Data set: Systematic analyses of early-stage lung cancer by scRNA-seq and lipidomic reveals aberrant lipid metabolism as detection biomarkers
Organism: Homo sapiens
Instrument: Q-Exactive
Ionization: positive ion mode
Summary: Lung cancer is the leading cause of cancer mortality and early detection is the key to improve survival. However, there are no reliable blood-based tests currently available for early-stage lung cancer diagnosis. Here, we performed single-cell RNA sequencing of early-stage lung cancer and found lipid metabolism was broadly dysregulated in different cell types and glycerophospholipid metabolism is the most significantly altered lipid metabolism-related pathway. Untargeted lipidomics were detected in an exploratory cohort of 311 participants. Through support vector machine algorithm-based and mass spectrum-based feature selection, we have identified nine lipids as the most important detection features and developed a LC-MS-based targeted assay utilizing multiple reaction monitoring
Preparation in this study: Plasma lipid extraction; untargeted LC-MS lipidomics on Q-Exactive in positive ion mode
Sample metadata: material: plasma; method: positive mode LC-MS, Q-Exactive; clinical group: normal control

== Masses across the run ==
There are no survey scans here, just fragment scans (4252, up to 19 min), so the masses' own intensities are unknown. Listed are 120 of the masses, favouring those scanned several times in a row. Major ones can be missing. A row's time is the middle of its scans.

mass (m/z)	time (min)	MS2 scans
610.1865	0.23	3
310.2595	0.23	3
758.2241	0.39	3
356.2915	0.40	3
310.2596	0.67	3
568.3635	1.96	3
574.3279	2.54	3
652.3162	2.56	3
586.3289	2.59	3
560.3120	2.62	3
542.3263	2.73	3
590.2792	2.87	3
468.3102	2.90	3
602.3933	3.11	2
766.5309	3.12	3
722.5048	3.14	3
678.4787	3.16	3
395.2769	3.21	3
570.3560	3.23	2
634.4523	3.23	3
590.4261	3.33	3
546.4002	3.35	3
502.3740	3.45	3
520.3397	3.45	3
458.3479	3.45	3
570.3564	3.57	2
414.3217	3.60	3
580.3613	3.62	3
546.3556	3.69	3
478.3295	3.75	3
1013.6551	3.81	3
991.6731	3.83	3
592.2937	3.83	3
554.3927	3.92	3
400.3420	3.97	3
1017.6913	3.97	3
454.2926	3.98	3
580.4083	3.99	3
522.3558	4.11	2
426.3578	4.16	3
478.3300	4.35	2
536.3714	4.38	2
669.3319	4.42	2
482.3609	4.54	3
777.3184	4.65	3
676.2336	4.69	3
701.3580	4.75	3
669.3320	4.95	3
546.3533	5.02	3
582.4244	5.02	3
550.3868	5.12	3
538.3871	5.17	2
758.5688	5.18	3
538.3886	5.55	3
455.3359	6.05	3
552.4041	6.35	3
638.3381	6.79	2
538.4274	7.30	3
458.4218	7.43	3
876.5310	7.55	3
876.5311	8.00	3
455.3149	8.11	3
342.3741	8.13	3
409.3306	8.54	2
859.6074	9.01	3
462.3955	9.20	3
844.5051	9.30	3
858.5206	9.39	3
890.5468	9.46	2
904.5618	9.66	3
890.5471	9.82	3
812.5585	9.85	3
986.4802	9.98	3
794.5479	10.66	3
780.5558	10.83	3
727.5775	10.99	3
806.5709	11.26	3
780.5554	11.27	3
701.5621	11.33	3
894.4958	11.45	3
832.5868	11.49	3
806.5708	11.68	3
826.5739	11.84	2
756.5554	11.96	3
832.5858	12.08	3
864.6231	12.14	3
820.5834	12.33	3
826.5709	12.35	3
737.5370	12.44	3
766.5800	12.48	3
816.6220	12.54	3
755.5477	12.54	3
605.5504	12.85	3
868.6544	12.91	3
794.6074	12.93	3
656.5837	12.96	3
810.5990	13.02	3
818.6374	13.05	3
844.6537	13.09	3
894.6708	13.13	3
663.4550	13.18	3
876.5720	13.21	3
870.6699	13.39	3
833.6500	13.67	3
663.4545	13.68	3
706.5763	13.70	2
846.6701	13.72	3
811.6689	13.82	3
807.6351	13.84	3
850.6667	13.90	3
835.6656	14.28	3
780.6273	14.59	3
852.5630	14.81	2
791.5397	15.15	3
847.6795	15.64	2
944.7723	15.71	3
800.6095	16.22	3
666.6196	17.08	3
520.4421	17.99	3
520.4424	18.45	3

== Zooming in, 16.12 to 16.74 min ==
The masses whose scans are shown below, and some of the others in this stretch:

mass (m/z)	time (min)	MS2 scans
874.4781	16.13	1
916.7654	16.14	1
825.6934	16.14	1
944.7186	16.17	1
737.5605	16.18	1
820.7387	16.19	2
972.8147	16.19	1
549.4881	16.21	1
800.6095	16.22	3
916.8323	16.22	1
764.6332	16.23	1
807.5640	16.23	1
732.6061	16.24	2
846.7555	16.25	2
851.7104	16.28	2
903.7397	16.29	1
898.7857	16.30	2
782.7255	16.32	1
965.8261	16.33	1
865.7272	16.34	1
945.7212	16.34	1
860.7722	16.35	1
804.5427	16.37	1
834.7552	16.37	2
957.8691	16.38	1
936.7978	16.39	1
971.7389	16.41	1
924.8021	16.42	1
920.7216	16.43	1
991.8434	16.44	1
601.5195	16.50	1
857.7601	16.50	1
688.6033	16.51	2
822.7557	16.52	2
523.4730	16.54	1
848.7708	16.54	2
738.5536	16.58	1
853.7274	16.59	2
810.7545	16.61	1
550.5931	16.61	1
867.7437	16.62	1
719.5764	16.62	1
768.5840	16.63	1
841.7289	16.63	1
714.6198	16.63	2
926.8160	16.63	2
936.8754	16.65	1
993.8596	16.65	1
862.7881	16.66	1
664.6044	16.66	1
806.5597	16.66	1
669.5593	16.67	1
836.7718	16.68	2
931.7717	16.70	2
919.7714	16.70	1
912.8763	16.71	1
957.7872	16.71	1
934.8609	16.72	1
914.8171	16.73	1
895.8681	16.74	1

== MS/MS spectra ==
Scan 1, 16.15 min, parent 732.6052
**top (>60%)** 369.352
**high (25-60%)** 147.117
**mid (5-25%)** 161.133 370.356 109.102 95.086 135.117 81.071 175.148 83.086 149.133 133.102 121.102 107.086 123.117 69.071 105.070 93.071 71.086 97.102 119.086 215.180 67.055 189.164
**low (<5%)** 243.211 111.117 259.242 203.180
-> Small ions: 121.102 C9H13+, 109.102 C8H13+, 107.086 C8H11+, 105.070 C8H9+, 97.102 C7H13+, 95.086 C7H11+, 93.071 C7H9+, 83.086 C6H11+, 81.071 C6H9+, 71.086 C5H11+, 69.071 C5H9+, 67.055 C5H7+. Ranked ion formulas (unconfirmed): C41H82NO9+, score 0.13. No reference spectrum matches.

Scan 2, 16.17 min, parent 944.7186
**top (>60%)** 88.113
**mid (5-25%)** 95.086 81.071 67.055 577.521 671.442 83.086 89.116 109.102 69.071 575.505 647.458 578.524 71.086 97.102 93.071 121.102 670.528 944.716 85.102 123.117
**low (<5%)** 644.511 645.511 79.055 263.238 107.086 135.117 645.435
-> Small ions: 121.102 C9H13+, 109.102 C8H13+, 97.102 C7H13+, 95.086 C7H11+, 93.071 C7H9+, 88.113 C5H14N+, 85.102 C6H13+, 83.086 C6H11+, 81.071 C6H9+, 71.086 C5H11+, 69.071 C5H9+, 67.055 C5H7+. Formula: undetermined. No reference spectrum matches.

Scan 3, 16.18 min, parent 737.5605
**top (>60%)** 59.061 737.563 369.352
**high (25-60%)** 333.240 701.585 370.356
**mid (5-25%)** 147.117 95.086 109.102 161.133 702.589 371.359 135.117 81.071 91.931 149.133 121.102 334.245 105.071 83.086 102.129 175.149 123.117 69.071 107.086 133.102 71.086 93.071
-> Neutral losses: HCl to 701.585. Small ions: 133.102 C10H13+, 123.117 C9H15+, 121.102 C9H13+, 109.102 C8H13+, 107.086 C8H11+, 105.071 C8H9+, 102.129 C6H16N+, 95.086 C7H11+, 93.071 C7H9+, 83.086 C6H11+, 81.071 C6H9+, 71.086 C5H11+, 69.071 C5H9+, 59.061 C2H7N2+. Formula: undetermined. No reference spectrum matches.

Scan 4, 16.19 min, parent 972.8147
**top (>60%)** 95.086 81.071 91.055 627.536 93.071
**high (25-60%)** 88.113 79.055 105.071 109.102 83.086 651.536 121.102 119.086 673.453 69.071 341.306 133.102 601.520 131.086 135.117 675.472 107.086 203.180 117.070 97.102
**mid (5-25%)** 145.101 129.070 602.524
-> Small ions: 129.070 C10H9+, 121.102 C9H13+, 119.086 C9H11+, 109.102 C8H13+, 107.086 C8H11+, 105.071 C8H9+, 97.102 C7H13+, 95.086 C7H11+, 93.071 C7H9+, 91.055 C7H7+, 88.113 C5H14N+, 83.086 C6H11+, 81.071 C6H9+, 79.055 C6H7+, 69.071 C5H9+. Formula: undetermined. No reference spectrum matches.

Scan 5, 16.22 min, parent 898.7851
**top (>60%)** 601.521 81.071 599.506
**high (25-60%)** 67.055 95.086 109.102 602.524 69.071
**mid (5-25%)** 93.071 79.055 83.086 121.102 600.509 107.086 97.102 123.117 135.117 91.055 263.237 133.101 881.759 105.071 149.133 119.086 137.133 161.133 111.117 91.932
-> triacylglycerol; TG 54:5; C57H100O6; [M+NH4]+. Sum composition; the individual chains are not resolved.
Annotated peaks:
- 67.055 = C5H7+
- 69.071 = C5H9+
- 79.055 = C6H7+
- 81.071 = C6H9+
- 83.086 = C6H11+
- 91.055 = C7H7+
- 93.071 = C7H9+
- 95.086 = C7H11+
- 97.102 = C7H13+
- 105.071 = C8H9+
- 107.086 = C8H11+
- 109.102 = C8H13+
- 111.117 = C8H15+
- 119.086 = C9H11+
- 121.102 = C9H13+
- 123.117 = C9H15+
- 133.101 = C10H13+
- 135.117 = C10H15+
- 137.133 = C10H17+
- 149.133 = C11H17+
- 161.133 = C12H17+
- 263.237 = C18H31O+
- 599.506 = C39H67O4+
- 601.521 = C39H69O4+
- 881.759 = C57H101O6+ loss of NH3

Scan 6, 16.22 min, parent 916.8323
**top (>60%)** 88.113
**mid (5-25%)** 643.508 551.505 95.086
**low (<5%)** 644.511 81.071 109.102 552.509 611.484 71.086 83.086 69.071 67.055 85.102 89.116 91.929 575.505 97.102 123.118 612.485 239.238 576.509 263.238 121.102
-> Small ions: 95.086 C7H11+, 88.113 C5H14N+. Formula: undetermined. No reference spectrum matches.

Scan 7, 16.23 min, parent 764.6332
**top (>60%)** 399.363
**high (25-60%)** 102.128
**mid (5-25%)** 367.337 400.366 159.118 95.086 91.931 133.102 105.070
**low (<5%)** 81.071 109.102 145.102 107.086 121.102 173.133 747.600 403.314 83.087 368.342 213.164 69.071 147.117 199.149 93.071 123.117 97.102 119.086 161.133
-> Small ions: 159.118 C12H15+, 105.070 C8H9+, 102.128 C6H16N+, 95.086 C7H11+. Formula: undetermined. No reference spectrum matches.

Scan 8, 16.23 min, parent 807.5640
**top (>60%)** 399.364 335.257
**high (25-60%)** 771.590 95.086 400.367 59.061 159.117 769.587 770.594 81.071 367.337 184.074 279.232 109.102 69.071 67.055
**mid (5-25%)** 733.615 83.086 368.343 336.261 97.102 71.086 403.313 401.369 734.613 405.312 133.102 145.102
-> Neutral losses: HCl to 771.590. Small ions: 133.102 C10H13+, 109.102 C8H13+, 97.102 C7H13+, 95.086 C7H11+, 83.086 C6H11+, 81.071 C6H9+, 71.086 C5H11+, 69.071 C5H9+, 67.055 C5H7+, 59.061 C2H7N2+. Formula: undetermined. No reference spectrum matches.

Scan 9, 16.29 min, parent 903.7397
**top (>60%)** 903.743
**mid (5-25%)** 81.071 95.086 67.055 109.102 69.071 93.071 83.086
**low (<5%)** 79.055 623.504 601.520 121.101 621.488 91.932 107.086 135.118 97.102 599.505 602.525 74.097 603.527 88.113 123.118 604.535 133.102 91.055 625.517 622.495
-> Elutes with scan 5, and the two masses fit one molecule, C57H100O6, as [M+NH4]+ there and [M+Na]+ here. The ion is then C57H100NaO6+.
Annotated peaks:
- 67.055 = C5H7+
- 69.071 = C5H9+
- 79.055 = C6H7+
- 81.071 = C6H9+
- 83.086 = C6H11+
- 91.055 = C7H7+
- 93.071 = C7H9+
- 95.086 = C7H11+
- 97.102 = C7H13+
- 107.086 = C8H11+
- 109.102 = C8H13+
- 121.101 = C9H13+
- 123.118 = C9H15+
- 133.102 = C10H13+
- 135.118 = C10H15+
- 625.517 = C39H70NaO4+
- 903.743 = C57H100NaO6+ precursor

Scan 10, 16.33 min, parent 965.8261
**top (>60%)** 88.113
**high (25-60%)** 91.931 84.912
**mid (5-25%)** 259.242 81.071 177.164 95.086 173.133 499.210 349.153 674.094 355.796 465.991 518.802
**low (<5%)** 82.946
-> Best ion formula, uncertain: C61H109N2O6+. This ion alone may not settle the call. (p = 0.86).
Annotated peaks:
- 81.071 = C6H9+
- 88.113 = C5H14N+
- 95.086 = C7H11+
- 173.133 = C13H17+
- 177.164 = C13H21+
- 259.242 = C19H31+

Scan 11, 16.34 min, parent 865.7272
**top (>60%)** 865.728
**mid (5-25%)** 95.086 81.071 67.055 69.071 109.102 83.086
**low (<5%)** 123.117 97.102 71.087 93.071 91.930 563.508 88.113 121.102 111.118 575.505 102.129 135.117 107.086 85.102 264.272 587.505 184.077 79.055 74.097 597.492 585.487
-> Likely formula C54H98O6 ([M+Na]+, ion C54H98NaO6+). (p = 0.92). Likely class: Glycerolipids.
Annotated peaks:
- 67.055 = C5H7+
- 69.071 = C5H9+
- 71.087 = C5H11+
- 79.055 = C6H7+
- 81.071 = C6H9+
- 83.086 = C6H11+
- 85.102 = C6H13+
- 93.071 = C7H9+
- 95.086 = C7H11+
- 97.102 = C7H13+
- 107.086 = C8H11+
- 109.102 = C8H13+
- 111.118 = C8H15+
- 121.102 = C9H13+
- 123.117 = C9H15+
- 135.117 = C10H15+
- 865.728 = C54H98NaO6+ precursor

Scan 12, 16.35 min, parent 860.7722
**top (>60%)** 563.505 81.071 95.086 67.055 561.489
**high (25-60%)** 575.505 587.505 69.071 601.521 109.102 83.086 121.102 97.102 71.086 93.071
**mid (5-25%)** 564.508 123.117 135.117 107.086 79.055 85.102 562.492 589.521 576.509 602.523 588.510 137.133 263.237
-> Appears at about the same time as scan 11, and together they fit one molecule, C54H98O6, as [M+Na]+ there and [M+NH4]+ here. Lipid: TG 51:3 (C54H98O6, [M+NH4]+). Only the total of carbons and double bonds is known.
Annotated peaks:
- 67.055 = C5H7+
- 69.071 = C5H9+
- 71.086 = C5H11+
- 79.055 = C6H7+
- 81.071 = C6H9+
- 83.086 = C6H11+
- 85.102 = C6H13+
- 93.071 = C7H9+
- 95.086 = C7H11+
- 97.102 = C7H13+
- 107.086 = C8H11+
- 109.102 = C8H13+
- 121.102 = C9H13+
- 123.117 = C9H15+
- 135.117 = C10H15+
- 137.133 = C10H17+
- 263.237 = C18H31O+
- 561.489 = C36H65O4+
- 563.505 = C36H67O4+
- 575.505 = C37H67O4+
- 587.505 = C38H67O4+
- 589.521 = C38H69O4+
- 601.521 = C39H69O4+

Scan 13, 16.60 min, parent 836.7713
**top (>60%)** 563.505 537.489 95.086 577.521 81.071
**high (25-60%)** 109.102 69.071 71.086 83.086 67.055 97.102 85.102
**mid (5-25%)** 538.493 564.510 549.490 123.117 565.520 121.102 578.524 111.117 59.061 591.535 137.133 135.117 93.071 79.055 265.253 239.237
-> Level 3: TG 49:1 | C52H98O6 | [M+NH4]+. Sum composition; the individual chains are not resolved.
Annotated peaks:
- 67.055 = C5H7+
- 69.071 = C5H9+
- 71.086 = C5H11+
- 79.055 = C6H7+
- 81.071 = C6H9+
- 83.086 = C6H11+
- 85.102 = C6H13+
- 93.071 = C7H9+
- 95.086 = C7H11+
- 97.102 = C7H13+
- 109.102 = C8H13+
- 111.117 = C8H15+
- 121.102 = C9H13+
- 123.117 = C9H15+
- 135.117 = C10H15+
- 137.133 = C10H17+
- 239.237 = C16H31O+
- 265.253 = C18H33O+
- 537.489 = C34H65O4+
- 549.490 = C35H65O4+
- 563.505 = C36H67O4+
- 565.520 = C36H69O4+
- 577.521 = C37H69O4+
- 591.535 = C38H71O4+

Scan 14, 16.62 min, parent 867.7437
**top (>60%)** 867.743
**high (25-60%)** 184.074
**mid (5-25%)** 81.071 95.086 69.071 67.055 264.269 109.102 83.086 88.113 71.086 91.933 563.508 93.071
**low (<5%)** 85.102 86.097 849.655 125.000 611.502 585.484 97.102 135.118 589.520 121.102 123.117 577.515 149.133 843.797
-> Small ions: 135.118 C10H15+, 123.117 C9H15+, 121.102 C9H13+, 109.102 C8H13+, 97.102 C7H13+, 95.086 C7H11+, 93.071 C7H9+, 88.113 C5H14N+, 86.097 C5H12N+, 85.102 C6H13+, 83.086 C6H11+, 81.071 C6H9+, 71.086 C5H11+, 69.071 C5H9+, 67.055 C5H7+. Formula: undetermined. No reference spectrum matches.

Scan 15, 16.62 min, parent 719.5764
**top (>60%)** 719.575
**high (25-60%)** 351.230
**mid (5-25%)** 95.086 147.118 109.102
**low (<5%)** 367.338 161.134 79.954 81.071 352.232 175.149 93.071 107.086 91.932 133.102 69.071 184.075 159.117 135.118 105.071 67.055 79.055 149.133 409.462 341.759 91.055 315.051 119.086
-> A weak lead: CE 22:6, C49H76O2, [M+Na]+. (p = 0.69).
Annotated peaks:
- 67.055 = C5H7+
- 69.071 = C5H9+
- 79.055 = C6H7+
- 81.071 = C6H9+
- 91.055 = C7H7+
- 93.071 = C7H9+
- 95.086 = C7H11+
- 105.071 = C8H9+
- 107.086 = C8H11+
- 109.102 = C8H13+
- 133.102 = C10H13+
- 135.118 = C10H15+
- 147.118 = C11H15+
- 149.133 = C11H17+
- 159.117 = C12H15+
- 161.134 = C12H17+
- 175.149 = C13H19+
- 351.230 = C22H32NaO2+
- 719.575 = C49H76NaO2+ precursor

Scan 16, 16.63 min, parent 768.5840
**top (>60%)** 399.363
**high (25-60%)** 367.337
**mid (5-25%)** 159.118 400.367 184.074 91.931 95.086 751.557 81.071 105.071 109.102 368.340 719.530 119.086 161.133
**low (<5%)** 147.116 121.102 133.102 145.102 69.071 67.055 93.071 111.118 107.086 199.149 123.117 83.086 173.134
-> Best ion formula, uncertain: C40H82NO12+. The call may need more than this one scan. (p = 0.61).
Structure candidates for C40H78O12 [M+NH4]+, most likely first:
- CCCCCCCCCCCC(=O)OCCOCCOCCOCCOCCOCCOCCOCCOCCOC(=O)CCCCCCCCC: 0.23
- none of these: 0.77
Annotated peaks:
- 81.071 = C6H9+
- 95.086 = C7H11+
- 105.071 = C8H9+
- 109.102 = C8H13+
- 119.086 = C9H11+
- 159.118 = C12H15+
- 161.133 = C12H17+
- 367.337 = C27H43+
- 399.363 = C28H47O+
- 719.530 = C39H75O11+
- 751.557 = C40H79O12+ loss of NH3

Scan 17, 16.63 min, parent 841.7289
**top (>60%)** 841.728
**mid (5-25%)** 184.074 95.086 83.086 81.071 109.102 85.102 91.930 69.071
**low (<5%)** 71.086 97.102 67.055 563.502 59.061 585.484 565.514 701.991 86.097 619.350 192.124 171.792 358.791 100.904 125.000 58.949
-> Appears at about the same time as scan 13, and together they fit one molecule, C52H98O6, as [M+NH4]+ there and [M+Na]+ here. Without that clue: Small ions: 109.102 C8H13+, 97.102 C7H13+, 95.086 C7H11+, 86.097 C5H12N+, 85.102 C6H13+, 83.086 C6H11+, 81.071 C6H9+, 71.086 C5H11+, 69.071 C5H9+, 67.055 C5H7+, 59.061 C2H7N2+. Formula: undetermined. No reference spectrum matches.

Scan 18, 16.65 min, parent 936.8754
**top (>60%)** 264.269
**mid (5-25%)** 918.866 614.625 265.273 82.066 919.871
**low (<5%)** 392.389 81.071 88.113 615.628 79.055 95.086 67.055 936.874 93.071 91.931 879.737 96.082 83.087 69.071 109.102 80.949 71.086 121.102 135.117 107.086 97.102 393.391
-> Neutral losses: H2O to 918.866. Small ions: 82.066 C5H8N+. Formula: undetermined. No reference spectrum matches.

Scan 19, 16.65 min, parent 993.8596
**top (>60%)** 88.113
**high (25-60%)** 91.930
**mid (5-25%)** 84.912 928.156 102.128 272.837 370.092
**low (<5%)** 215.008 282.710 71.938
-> Best ion formula, uncertain: C63H113N2O6+. This ion alone may not settle the call. (p = 0.75).
Annotated peaks:
- 88.113 = C5H14N+
- 102.128 = C6H16N+

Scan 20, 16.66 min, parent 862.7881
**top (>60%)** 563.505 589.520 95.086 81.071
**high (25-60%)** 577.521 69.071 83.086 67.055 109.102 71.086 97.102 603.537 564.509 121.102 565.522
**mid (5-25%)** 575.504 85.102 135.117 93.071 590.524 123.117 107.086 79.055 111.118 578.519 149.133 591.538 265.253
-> triacylglycerol; TG 51:2; C54H100O6; [M+NH4]+.
Annotated peaks:
- 67.055 = C5H7+
- 69.071 = C5H9+
- 71.086 = C5H11+
- 79.055 = C6H7+
- 81.071 = C6H9+
- 83.086 = C6H11+
- 85.102 = C6H13+
- 93.071 = C7H9+
- 95.086 = C7H11+
- 97.102 = C7H13+
- 107.086 = C8H11+
- 109.102 = C8H13+
- 111.118 = C8H15+
- 121.102 = C9H13+
- 123.117 = C9H15+
- 135.117 = C10H15+
- 149.133 = C11H17+
- 265.253 = C18H33O+
- 563.505 = C36H67O4+
- 565.522 = C36H69O4+
- 575.504 = C37H67O4+
- 577.521 = C37H69O4+
- 578.519 = C36H68NO4+
- 589.520 = C38H69O4+
- 591.538 = C38H71O4+
- 603.537 = C39H71O4+

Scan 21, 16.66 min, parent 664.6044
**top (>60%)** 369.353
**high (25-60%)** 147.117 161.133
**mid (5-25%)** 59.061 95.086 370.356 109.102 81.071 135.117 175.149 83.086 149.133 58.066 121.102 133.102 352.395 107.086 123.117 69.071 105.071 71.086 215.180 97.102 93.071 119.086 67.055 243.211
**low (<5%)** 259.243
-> Lipid: CE 18:3 (C45H74O2, [M+NH4]+). Double-bond position and branching are not determined.
Annotated peaks:
- 58.066 = C3H8N+
- 67.055 = C5H7+
- 69.071 = C5H9+
- 71.086 = C5H11+
- 81.071 = C6H9+
- 83.086 = C6H11+
- 93.071 = C7H9+
- 95.086 = C7H11+
- 97.102 = C7H13+
- 105.071 = C8H9+
- 107.086 = C8H11+
- 109.102 = C8H13+
- 119.086 = C9H11+
- 121.102 = C9H13+
- 123.117 = C9H15+
- 133.102 = C10H13+
- 135.117 = C10H15+
- 147.117 = C11H15+
- 149.133 = C11H17+
- 161.133 = C12H17+
- 175.149 = C13H19+
- 215.180 = C16H23+
- 243.211 = C18H27+
- 259.243 = C19H31+
- 352.395 = C24H50N+
- 369.353 = C27H45+

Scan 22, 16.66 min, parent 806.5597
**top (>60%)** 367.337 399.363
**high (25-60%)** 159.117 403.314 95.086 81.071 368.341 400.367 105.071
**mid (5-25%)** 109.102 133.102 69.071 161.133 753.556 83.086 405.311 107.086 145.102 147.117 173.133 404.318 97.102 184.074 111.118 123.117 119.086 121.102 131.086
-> Small ions: 131.086 C10H11+, 123.117 C9H15+, 121.102 C9H13+, 119.086 C9H11+, 111.118 C8H15+, 109.102 C8H13+, 107.086 C8H11+, 105.071 C8H9+, 97.102 C7H13+, 95.086 C7H11+, 83.086 C6H11+, 81.071 C6H9+, 69.071 C5H9+. Formula: undetermined. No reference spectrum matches.

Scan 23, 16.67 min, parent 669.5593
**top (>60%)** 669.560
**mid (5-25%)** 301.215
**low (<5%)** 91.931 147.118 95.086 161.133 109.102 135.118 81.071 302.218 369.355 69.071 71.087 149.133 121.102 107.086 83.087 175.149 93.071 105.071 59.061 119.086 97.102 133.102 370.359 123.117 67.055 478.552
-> Elutes with scan 21, and the two masses fit one molecule, C45H74O2, as [M+NH4]+ there and [M+Na]+ here. A weak lead: CE 18:3, C45H74O2, [M+Na]+. (p = 0.52).
Annotated peaks:
- 69.071 = C5H9+
- 71.087 = C5H11+
- 81.071 = C6H9+
- 83.087 = C6H11+
- 93.071 = C7H9+
- 95.086 = C7H11+
- 97.102 = C7H13+
- 105.071 = C8H9+
- 107.086 = C8H11+
- 109.102 = C8H13+
- 119.086 = C9H11+
- 121.102 = C9H13+
- 133.102 = C10H13+
- 135.118 = C10H15+
- 147.118 = C11H15+
- 149.133 = C11H17+
- 161.133 = C12H17+
- 175.149 = C13H19+
- 301.215 = C18H30NaO2+
- 369.355 = C27H45+
- 669.560 = C45H74NaO2+ precursor

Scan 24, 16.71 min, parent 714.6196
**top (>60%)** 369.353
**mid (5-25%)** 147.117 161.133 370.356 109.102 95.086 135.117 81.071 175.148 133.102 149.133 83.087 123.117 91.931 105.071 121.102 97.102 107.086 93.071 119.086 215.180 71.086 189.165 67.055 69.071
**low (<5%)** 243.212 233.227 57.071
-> Elutes with scan 15, and together they fit one molecule, C49H76O2, as [M+Na]+ there and [M+NH4]+ here. Fragments are those of a cholesteryl ester. Mass fits CE 22:6, C49H76O2, as [M+NH4]+.
Annotated peaks:
- 57.071 = C4H9+
- 67.055 = C5H7+
- 69.071 = C5H9+
- 71.086 = C5H11+
- 81.071 = C6H9+
- 83.087 = C6H11+
- 93.071 = C7H9+
- 95.086 = C7H11+
- 97.102 = C7H13+
- 105.071 = C8H9+
- 107.086 = C8H11+
- 109.102 = C8H13+
- 119.086 = C9H11+
- 121.102 = C9H13+
- 123.117 = C9H15+
- 133.102 = C10H13+
- 135.117 = C10H15+
- 147.117 = C11H15+
- 149.133 = C11H17+
- 161.133 = C12H17+
- 175.148 = C13H19+
- 189.165 = C14H21+
- 215.180 = C16H23+
- 233.227 = C17H29+
- 243.212 = C18H27+
- 369.353 = C27H45+

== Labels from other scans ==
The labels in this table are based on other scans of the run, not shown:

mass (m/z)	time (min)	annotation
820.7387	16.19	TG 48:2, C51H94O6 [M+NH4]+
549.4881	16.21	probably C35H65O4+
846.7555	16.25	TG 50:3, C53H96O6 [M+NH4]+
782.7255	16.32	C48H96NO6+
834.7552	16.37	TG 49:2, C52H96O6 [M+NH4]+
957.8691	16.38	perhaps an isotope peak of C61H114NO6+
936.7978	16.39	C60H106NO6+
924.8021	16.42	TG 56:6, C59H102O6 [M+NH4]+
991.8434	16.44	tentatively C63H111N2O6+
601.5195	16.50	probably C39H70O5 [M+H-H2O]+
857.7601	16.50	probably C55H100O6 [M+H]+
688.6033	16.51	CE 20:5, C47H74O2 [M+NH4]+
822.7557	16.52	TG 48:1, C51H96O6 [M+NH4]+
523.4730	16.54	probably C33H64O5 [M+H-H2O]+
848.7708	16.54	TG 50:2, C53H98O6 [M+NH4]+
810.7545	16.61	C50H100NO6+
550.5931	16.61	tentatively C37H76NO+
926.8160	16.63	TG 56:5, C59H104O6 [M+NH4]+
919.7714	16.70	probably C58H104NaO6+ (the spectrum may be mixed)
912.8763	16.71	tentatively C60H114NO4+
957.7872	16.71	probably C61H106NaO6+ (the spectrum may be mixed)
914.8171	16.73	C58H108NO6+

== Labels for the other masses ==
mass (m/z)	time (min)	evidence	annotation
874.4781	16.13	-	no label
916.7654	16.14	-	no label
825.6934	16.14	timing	probably [M+Na]+ of the molecule that gives 820.7387 (TG 48:2)
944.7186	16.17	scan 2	no label
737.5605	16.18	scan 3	no label
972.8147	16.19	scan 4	no label
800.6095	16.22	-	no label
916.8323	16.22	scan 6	no label
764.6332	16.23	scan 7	no label
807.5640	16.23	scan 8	no label
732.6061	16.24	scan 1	no label
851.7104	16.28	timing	probably [M+Na]+ of the molecule that gives 846.7555 (TG 50:3)
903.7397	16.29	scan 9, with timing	probably [M+Na]+ of the molecule that gives 898.7857 (TG 54:5)
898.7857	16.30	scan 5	TG 54:5, C57H100O6 [M+NH4]+
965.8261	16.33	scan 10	tentatively C61H109N2O6+
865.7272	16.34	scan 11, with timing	probably [M+Na]+ of the molecule that gives 860.7722 (TG 51:3)
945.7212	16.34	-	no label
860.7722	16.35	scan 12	TG 51:3, C54H98O6 [M+NH4]+
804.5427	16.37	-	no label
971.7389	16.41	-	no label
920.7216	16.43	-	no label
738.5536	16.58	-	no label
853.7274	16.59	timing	probably [M+Na]+ of the molecule that gives 848.7708 (TG 50:2)
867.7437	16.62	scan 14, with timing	probably [M+Na]+ of the molecule that gives 862.7881 (TG 51:2)
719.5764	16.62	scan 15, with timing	probably [M+Na]+ of the molecule that gives 714.6198 (CE 22:6)
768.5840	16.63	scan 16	tentatively C40H82NO12+
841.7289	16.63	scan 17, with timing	probably [M+Na]+ of the molecule that gives 836.7718 (TG 49:1)
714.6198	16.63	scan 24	CE 22:6, C49H76O2 [M+NH4]+
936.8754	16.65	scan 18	no label
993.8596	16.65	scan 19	tentatively C63H113N2O6+
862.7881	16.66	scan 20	TG 51:2, C54H100O6 [M+NH4]+
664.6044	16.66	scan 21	CE 18:3, C45H74O2 [M+NH4]+
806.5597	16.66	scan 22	no label
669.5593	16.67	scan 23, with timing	probably [M+Na]+ of the molecule that gives 664.6044 (CE 18:3)
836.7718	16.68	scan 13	TG 49:1, C52H98O6 [M+NH4]+
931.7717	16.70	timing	probably [M+Na]+ of the molecule that gives 926.8160 (TG 56:5)
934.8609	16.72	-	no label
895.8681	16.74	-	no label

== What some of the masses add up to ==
- At 16.19 min, 2 masses probably come from one molecule, TG 48:2 (C51H94O6): 820.7387 [M+NH4]+ and 825.6934 [M+Na]+.
- At 16.25 min, 2 masses probably come from one molecule, TG 50:3 (C53H96O6): 846.7555 [M+NH4]+ and 851.7104 [M+Na]+.
- At 16.30 min, 2 masses probably come from one molecule, TG 54:5 (C57H100O6): 898.7857 [M+NH4]+ and 903.7397 [M+Na]+.
- At 16.35 min, 2 masses probably come from one molecule, TG 51:3 (C54H98O6): 860.7722 [M+NH4]+ and 865.7272 [M+Na]+.
- At 16.54 min, 2 masses probably come from one molecule, TG 50:2 (C53H98O6): 848.7708 [M+NH4]+ and 853.7274 [M+Na]+.
- At 16.63 min, 2 masses probably come from one molecule, CE 22:6 (C49H76O2): 714.6198 [M+NH4]+ and 719.5764 [M+Na]+.
- At 16.63 min, 2 masses probably come from one molecule, TG 56:5 (C59H104O6): 926.8160 [M+NH4]+ and 931.7717 [M+Na]+.
- At 16.66 min, 2 masses probably come from one molecule, TG 51:2 (C54H100O6): 862.7881 [M+NH4]+ and 867.7437 [M+Na]+.
- At 16.66 min, 2 masses probably come from one molecule, CE 18:3 (C45H74O2): 664.6044 [M+NH4]+ and 669.5593 [M+Na]+.
- At 16.68 min, 2 masses probably come from one molecule, TG 49:1 (C52H98O6): 836.7718 [M+NH4]+ and 841.7289 [M+Na]+.